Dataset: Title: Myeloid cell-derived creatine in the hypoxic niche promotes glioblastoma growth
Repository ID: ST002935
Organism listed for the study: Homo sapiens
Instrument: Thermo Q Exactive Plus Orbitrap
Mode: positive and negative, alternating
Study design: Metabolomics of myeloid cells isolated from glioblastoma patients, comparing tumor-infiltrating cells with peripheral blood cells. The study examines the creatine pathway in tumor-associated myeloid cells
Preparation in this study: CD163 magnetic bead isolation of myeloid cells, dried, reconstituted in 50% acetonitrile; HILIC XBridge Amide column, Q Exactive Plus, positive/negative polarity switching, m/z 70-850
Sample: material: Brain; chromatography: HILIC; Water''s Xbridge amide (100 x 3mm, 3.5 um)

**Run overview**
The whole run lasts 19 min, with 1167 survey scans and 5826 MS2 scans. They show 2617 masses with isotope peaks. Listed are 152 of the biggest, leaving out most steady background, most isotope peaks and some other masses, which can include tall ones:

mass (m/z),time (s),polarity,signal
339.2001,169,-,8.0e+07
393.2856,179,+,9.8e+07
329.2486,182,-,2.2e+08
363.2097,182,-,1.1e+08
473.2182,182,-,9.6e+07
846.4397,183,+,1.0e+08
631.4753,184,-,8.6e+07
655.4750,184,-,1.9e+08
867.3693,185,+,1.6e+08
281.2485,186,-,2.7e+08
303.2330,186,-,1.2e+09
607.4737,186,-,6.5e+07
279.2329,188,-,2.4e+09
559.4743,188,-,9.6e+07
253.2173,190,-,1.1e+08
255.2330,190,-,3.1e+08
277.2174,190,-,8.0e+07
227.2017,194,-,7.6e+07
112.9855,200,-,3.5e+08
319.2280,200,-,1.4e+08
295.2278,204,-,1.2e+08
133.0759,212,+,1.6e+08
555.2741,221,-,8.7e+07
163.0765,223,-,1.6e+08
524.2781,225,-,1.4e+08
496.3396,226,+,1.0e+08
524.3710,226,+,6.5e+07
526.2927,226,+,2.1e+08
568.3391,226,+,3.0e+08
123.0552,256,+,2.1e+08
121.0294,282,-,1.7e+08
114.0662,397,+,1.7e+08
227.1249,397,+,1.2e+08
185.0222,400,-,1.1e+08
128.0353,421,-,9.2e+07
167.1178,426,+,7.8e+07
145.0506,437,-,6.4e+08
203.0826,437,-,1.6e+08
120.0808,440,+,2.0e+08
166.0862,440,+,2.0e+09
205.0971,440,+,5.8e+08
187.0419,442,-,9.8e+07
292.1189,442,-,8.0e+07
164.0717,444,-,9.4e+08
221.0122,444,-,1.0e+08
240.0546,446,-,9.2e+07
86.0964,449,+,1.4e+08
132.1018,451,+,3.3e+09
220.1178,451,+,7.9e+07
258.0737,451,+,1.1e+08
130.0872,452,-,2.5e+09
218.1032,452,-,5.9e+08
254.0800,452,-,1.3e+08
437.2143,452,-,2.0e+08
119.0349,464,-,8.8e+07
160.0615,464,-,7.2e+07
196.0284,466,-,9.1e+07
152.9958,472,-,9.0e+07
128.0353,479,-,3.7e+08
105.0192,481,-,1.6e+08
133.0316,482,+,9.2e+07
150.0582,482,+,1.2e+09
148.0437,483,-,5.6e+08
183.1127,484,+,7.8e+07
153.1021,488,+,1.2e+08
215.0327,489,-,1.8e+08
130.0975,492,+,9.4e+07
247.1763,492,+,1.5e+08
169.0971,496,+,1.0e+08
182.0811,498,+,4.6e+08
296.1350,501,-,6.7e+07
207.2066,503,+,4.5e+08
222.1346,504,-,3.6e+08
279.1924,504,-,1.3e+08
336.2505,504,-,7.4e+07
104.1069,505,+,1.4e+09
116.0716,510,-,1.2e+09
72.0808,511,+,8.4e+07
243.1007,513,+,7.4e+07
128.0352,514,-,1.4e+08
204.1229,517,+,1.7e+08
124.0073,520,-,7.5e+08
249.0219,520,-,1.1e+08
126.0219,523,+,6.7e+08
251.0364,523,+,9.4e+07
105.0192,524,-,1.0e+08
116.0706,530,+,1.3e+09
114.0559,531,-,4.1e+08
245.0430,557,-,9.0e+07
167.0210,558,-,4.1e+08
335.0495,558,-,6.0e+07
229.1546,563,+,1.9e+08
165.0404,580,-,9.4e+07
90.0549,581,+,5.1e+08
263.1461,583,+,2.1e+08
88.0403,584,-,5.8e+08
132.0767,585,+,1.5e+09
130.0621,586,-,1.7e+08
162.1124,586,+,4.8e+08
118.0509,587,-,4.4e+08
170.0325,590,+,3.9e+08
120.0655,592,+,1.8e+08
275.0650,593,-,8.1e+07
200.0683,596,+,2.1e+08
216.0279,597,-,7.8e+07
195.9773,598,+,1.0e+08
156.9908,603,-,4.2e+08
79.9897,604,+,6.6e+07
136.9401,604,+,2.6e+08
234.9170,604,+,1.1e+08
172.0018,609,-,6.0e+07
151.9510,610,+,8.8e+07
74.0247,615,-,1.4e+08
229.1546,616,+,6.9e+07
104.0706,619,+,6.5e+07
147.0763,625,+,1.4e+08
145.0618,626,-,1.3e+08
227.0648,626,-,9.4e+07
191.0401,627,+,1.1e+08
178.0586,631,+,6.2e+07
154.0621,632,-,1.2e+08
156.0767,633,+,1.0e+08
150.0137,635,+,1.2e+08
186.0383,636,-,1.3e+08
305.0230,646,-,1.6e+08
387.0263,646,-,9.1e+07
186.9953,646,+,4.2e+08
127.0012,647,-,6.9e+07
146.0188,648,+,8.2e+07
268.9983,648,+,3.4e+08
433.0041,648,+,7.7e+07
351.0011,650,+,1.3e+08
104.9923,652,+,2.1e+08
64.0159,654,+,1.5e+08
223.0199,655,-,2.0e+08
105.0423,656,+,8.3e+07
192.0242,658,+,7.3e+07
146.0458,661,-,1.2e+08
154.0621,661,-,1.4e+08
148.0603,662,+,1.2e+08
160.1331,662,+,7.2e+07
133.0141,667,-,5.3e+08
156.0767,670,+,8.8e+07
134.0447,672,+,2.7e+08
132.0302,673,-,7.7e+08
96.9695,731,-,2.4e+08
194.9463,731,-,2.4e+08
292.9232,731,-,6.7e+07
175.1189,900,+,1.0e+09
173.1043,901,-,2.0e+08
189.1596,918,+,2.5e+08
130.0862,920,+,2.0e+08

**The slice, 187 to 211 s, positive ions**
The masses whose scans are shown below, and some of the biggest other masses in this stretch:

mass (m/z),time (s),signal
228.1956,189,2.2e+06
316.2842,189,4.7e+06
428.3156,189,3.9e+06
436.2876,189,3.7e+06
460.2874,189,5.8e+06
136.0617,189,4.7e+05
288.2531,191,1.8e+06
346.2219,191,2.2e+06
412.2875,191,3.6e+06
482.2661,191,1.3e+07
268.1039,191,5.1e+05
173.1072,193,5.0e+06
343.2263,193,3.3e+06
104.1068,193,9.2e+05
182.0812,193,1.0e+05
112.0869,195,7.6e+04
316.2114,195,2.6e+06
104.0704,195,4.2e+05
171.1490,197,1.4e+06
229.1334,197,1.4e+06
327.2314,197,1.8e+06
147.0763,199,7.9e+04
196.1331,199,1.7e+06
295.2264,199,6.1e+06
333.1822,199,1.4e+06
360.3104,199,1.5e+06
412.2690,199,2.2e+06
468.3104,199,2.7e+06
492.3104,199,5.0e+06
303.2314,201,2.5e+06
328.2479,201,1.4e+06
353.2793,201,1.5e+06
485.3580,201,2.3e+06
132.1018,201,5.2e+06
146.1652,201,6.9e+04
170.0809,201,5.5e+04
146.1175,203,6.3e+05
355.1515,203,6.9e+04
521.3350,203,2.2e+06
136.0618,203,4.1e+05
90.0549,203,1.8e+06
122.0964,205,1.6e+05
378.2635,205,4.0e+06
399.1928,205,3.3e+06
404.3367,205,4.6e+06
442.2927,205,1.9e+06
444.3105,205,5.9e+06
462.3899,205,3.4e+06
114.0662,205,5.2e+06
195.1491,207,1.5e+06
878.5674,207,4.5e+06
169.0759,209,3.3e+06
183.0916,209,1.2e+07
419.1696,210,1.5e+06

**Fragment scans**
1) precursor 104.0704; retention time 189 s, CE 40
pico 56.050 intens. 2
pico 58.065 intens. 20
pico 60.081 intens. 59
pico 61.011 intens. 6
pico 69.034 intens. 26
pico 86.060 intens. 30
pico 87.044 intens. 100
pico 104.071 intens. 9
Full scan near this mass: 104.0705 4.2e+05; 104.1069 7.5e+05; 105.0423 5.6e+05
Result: Ion C4H10NO2+, likely [M+H]+ of C4H9NO2; structure open. Confidence 0.88. The spectrum may be mixed.
Assigned peaks:
  58.065 = C3H8N+ (CH2O2 lost)
  60.081 = C3H10N+ (CO2 lost)
  69.034 = C4H5O+ (H2O + NH3 lost)
  86.060 = C4H8NO+ (H2O lost)
  87.044 = C4H7O2+ (NH3 lost)
  104.071 = C4H10NO2+ precursor
Ranked candidates for C4H9NO2 [M+H]+:
  gamma-Aminobutyric acid, NCCCC(=O)O, p=29%
  3-Aminobutanoic acid, CC(N)CC(=O)O, p=4%
  none of these, p=67%

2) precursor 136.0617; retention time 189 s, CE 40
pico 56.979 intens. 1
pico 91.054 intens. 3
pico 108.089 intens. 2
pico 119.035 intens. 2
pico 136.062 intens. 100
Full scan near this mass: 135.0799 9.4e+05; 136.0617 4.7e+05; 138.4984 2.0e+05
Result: Best ion formula, uncertain: C5H6N5+. May be an in-source fragment.

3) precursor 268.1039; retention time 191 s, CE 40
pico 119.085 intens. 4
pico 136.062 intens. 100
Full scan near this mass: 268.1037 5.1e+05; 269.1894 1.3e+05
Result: [M+H]+ of C10H13N5O4; a weak lead is Adenosine, Nc1ncnc2c1ncn2C1OC(CO)C(O)C1O or something close to it. Confidence 0.63. Likely class: Purine nucleosides.
Assigned peaks:
  136.062 = C5H6N5+ (C5H8O4 lost)
Ranked candidates for C10H13N5O4 [M+H]+:
  Adenosine, Nc1ncnc2c1ncn2C1OC(CO)C(O)C1O, p=38%
  2-(hydroxymethyl)-5-(2-imino-1H-purin-9-yl)oxolane-3,4-diol, N=c1nc2c(c[nH]1)ncn2C1OC(CO)C(O)C1O, p=6%
  none of these, p=56%

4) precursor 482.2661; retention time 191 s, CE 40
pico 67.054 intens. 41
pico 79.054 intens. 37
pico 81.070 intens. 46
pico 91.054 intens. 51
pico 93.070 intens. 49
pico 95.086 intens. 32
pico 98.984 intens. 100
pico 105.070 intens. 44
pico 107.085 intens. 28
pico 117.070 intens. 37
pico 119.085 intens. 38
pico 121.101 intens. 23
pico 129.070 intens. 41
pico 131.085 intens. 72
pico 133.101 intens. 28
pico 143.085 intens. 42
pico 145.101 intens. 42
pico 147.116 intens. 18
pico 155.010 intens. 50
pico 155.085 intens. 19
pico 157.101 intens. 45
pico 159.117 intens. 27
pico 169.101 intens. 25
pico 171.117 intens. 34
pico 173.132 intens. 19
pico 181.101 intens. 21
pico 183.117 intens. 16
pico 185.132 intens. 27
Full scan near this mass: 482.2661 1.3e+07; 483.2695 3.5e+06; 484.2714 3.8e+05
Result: Ranked ion formulas (unconfirmed): C25H41NO6P+ 0.75. Under C25H41NO6P+: assigned ions: 185.132 C14H17+, 183.117 C14H15+, 181.101 C14H13+, 173.132 C13H17+, 171.117 C13H15+, 169.101 C13H13+, 159.117 C12H15+, 157.101 C12H13+, 155.085 C12H11+, 155.010 C3H8O5P+, 147.116 C11H15+, 145.101 C11H13+, 143.085 C11H11+, 133.101 C10H13+, 131.085 C10H11+, 129.070 C10H9+, 121.101 C9H13+, 119.085 C9H11+, 117.070 C9H9+, 107.085 C8H11+, 105.070 C8H9+, 98.984 H4O4P+, 95.086 C7H11+, 93.070 C7H9+, 91.054 C7H7+, 81.070 C6H9+, 79.054 C6H7+, 67.054 C5H7+.

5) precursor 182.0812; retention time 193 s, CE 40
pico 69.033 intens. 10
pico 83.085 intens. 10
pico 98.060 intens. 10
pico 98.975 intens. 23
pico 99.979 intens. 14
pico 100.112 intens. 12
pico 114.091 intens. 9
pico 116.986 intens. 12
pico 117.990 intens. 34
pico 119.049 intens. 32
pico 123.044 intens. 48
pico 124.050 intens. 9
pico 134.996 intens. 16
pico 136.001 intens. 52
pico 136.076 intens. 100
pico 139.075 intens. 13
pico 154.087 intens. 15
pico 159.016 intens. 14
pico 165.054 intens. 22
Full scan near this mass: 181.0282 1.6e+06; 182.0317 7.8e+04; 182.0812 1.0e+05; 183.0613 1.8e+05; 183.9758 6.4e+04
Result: Tentatively Tyrosine, NC(Cc1ccc(O)cc1)C(=O)O (C9H11NO3, [M+H]+). The call may need more than this one scan. Confidence 0.66.
Assigned peaks:
  69.033 = C4H5O+ (C5H7NO2 lost)
  83.085 = C6H11+ (C3HNO3 lost)
  98.060 = C5H8NO+ (C4H4O2 lost)
  119.049 = C8H7O+ (CH5NO2 lost)
  123.044 = C7H7O2+ (C2H5NO lost)
  136.076 = C8H10NO+ (CH2O2 lost)
  139.075 = C8H11O2+ (HNCO lost)
  154.087 = C8H12NO2+ (CO lost)
  165.054 = C9H9O3+ (NH3 lost)
Ranked candidates for C9H11NO3 [M+H]+:
  Tyrosine, NC(Cc1ccc(O)cc1)C(=O)O, p=66%
  none of these, p=34%

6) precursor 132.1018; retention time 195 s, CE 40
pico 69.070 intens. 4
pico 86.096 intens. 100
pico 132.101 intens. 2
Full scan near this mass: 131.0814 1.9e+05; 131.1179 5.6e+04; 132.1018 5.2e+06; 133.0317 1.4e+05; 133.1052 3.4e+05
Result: [M+H]+ of C6H13NO2; a weak lead is Isoleucine, CCC(C)C(N)C(=O)O or something close to it. Confidence 0.53. Likely class: Carboxylic acids and derivatives.
Assigned peaks:
  69.070 = C5H9+ (CH5NO2 lost)
  86.096 = C5H12N+ (CH2O2 lost)
  132.101 = C6H14NO2+ precursor

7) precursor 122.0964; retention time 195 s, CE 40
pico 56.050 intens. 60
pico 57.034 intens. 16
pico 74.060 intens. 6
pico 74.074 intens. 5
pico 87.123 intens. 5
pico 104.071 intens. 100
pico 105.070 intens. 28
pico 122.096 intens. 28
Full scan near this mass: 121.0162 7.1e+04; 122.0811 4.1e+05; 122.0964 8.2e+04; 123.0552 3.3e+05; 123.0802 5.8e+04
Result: Composition C8H12N+; not identified further. The spectrum may be mixed.

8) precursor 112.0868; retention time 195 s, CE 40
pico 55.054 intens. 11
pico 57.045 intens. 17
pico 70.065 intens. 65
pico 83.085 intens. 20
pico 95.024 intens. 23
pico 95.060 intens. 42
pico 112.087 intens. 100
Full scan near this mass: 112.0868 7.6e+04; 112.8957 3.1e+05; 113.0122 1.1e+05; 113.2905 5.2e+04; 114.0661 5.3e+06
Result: Ion C5H10N3+, likely [M+H]+ of C5H9N3; structure open. Confidence 0.92.
Assigned peaks:
  55.054 = C4H7+ (CH3N3 lost)
  57.045 = C2H5N2+ (C3H5N lost)
  70.065 = C4H8N+ (CH2N2 lost)
  95.060 = C5H7N2+ (NH3 lost)
  112.087 = C5H10N3+ precursor
Ranked candidates for C5H9N3 [M+H]+:
  2,5-dihydropyrrole-1-carboximidamide, N=C(N)N1CC=CC1, p=23%
  5-imino-3,4-dihydro-2H-pyridin-6-amine, N=C1CCCN=C1N, p=13%
  6-methyl-4,5-dihydropyrimidin-2-amine, CC1=NC(N)=NCC1, p=7%
  none of these, p=57%

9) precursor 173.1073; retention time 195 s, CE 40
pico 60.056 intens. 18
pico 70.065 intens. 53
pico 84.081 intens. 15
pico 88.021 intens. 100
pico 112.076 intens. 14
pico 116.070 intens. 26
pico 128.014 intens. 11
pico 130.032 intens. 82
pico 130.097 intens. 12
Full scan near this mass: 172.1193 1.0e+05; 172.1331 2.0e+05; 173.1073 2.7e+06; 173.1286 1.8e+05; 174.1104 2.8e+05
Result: No annotation.

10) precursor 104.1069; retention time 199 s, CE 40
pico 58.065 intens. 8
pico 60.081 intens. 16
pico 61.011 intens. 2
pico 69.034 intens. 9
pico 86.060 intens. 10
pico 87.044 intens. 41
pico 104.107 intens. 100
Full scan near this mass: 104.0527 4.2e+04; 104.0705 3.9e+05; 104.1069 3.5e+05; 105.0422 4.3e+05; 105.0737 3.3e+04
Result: Composition C5H14NO+; not identified further. The spectrum may be mixed.

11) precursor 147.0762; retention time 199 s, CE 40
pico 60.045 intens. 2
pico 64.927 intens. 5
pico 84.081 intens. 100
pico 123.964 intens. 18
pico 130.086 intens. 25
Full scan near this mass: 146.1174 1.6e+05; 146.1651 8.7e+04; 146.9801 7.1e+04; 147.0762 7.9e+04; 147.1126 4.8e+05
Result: Ion C5H11N2O3+, likely [M+H]+ of C5H10N2O3; structure open. The spectrum may be mixed.

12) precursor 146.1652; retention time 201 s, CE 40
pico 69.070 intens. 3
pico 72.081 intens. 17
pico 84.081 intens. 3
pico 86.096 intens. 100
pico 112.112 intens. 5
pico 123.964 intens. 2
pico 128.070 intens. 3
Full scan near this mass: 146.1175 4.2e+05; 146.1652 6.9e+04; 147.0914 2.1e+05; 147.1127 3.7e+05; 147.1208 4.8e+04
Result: Ion C7H20N3+, likely [M+H]+ of C7H19N3; structure open. Confidence 0.99. Likely class: Organonitrogen compounds.
Assigned peaks:
  72.081 = C4H10N+ (C3H10N2 lost)
  86.096 = C5H12N+ (C2H8N2 lost)

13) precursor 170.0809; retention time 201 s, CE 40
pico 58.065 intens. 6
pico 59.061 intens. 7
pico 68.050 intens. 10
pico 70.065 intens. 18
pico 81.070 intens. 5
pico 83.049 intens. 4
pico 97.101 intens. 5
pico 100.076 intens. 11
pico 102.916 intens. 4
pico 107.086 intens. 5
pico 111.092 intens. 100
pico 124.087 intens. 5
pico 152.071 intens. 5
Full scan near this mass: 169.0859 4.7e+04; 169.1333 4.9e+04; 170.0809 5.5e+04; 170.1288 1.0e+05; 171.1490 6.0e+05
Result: Ion C8H12NO3+, likely [M+H]+ of C8H11NO3; structure open. Much of the strong signal is not assigned to this ion. The spectrum may be mixed.

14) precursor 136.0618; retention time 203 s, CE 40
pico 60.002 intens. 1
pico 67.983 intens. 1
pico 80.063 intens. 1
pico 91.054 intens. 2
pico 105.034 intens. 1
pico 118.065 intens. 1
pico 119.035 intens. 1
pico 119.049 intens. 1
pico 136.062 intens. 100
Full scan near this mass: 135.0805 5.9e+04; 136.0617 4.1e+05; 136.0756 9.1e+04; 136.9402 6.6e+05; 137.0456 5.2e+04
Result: Best ion formula, uncertain: C5H6N5+.

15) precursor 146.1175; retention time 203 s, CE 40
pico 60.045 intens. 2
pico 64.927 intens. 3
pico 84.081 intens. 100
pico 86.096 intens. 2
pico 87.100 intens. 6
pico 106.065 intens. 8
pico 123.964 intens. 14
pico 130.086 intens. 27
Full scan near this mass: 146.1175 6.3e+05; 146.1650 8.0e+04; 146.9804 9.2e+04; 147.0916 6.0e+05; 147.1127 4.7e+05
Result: Composition C7H16NO2+; not identified further. Confidence 0.97.
Assigned peaks:
  84.081 = C5H10N+ (C2H6O2 lost)
  130.086 = C6H12NO2+ (CH4 lost)

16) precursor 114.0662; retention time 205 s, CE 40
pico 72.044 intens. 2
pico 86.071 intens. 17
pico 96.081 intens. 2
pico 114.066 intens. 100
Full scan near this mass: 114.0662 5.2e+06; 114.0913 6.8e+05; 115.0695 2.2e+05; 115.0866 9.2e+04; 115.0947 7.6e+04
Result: Ion C4H8N3O+, likely [M+H]+ of C4H7N3O; structure open. Confidence 0.81.
Assigned peaks:
  72.044 = C3H6NO+ (CH2N2 lost)
  86.071 = C3H8N3+ (CO lost)
  114.066 = C4H8N3O+ precursor
Ranked candidates for C4H7N3O [M+H]+:
  Creatinine, CN1CC(=O)NC1=N, p=30%
  none of these, p=70%

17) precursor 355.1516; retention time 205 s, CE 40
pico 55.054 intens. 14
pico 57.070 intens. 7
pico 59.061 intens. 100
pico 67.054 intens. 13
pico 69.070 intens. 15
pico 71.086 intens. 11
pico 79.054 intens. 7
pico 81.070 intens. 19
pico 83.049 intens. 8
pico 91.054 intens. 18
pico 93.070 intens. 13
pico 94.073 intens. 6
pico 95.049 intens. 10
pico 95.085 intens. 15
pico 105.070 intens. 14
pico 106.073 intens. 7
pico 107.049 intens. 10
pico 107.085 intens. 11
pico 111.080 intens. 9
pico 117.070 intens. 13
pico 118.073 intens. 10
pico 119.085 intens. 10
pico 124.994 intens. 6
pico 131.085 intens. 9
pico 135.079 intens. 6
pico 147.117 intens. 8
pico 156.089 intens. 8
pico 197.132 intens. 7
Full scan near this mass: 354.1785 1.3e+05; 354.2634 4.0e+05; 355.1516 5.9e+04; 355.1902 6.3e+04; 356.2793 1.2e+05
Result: Ranked ion formulas (unconfirmed): C17H19N6O3+ 0.09. Low-mass fragments fit 147.117 C11H15+, 131.085 C10H11+, 119.085 C9H11+, 117.070 C9H9+, 111.080 C7H11O+, 107.085 C8H11+, 107.049 C7H7O+, 105.070 C8H9+, 95.085 C7H11+, 95.049 C6H7O+, 93.070 C7H9+, 91.054 C7H7+, 83.049 C5H7O+, 81.070 C6H9+, 79.054 C6H7+, 71.086 C5H11+, 69.070 C5H9+, 67.054 C5H7+, 59.061 C2H7N2+, 57.070 C4H9+, 55.054 C4H7+. Possible markers: 91.054 (benzyl or tropylium). The spectrum may be mixed.

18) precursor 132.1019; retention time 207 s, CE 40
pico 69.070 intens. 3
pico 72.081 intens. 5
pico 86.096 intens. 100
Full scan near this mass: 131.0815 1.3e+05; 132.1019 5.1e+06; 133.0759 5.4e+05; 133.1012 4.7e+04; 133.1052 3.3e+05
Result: [M+H]+ of C6H13NO2; a weak lead is Leucine, CC(C)CC(N)C(=O)O or something close to it. Confidence 0.55.
Assigned peaks:
  72.081 = C4H10N+ (C2H4O2 lost)
  86.096 = C5H12N+ (CH2O2 lost)

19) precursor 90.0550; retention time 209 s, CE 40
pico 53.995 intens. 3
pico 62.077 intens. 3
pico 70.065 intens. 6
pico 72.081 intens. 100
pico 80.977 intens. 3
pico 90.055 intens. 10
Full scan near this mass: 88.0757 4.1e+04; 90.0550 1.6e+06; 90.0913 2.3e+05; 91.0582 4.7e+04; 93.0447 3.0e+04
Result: Composition C3H8NO2+; not identified further. This scan alone may not settle the call. Much of the strong signal is not assigned to this ion.

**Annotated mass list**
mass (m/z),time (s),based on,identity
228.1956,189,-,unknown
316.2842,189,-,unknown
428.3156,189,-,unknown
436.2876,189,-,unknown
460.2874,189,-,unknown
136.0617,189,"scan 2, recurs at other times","tentatively C5H6N5+ (perhaps background, or a peak's tail)"
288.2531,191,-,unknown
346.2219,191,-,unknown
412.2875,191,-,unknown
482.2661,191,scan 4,unknown
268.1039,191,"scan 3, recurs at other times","tentatively Adenosine or an isomer, C10H13N5O4 [M+H]+ (perhaps background, or a peak's tail)"
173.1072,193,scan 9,unknown
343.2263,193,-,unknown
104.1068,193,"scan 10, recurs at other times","probably C5H14NO+ (the spectrum may be mixed) (perhaps background, or a peak's tail)"
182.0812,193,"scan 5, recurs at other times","tentatively Tyrosine, C9H11NO3 [M+H]+ (perhaps background, or a peak's tail)"
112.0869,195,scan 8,probably C5H9N3 [M+H]+
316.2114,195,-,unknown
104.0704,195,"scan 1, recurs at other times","probably C4H9NO2 [M+H]+ (the spectrum may be mixed) (perhaps background, or a peak's tail)"
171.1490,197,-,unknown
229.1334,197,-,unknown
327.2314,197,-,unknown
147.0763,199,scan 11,probably C5H10N2O3 [M+H]+ (the spectrum may be mixed)
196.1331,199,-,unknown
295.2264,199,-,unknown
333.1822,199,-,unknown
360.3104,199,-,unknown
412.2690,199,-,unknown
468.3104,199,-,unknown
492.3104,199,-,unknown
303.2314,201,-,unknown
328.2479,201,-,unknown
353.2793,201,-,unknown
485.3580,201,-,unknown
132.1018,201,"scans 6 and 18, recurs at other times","tentatively Isoleucine or an isomer, C6H13NO2 [M+H]+ (perhaps background, or a peak's tail)"
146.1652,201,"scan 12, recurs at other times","probably C7H19N3 [M+H]+ (perhaps background, or a peak's tail)"
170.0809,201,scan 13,probably C8H11NO3 [M+H]+ (the spectrum may be mixed)
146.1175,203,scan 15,C7H16NO2+
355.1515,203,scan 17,unknown
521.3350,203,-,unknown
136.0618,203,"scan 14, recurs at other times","tentatively C5H6N5+ (perhaps background, or a peak's tail)"
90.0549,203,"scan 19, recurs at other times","probably C3H8NO2+ (the spectrum may be mixed) (perhaps background, or a peak's tail)"
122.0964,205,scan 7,probably C8H12N+ (the spectrum may be mixed)
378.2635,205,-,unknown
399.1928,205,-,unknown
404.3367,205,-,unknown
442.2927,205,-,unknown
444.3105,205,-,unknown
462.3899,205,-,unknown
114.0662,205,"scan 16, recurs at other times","probably C4H7N3O [M+H]+ (perhaps background, or a peak's tail)"
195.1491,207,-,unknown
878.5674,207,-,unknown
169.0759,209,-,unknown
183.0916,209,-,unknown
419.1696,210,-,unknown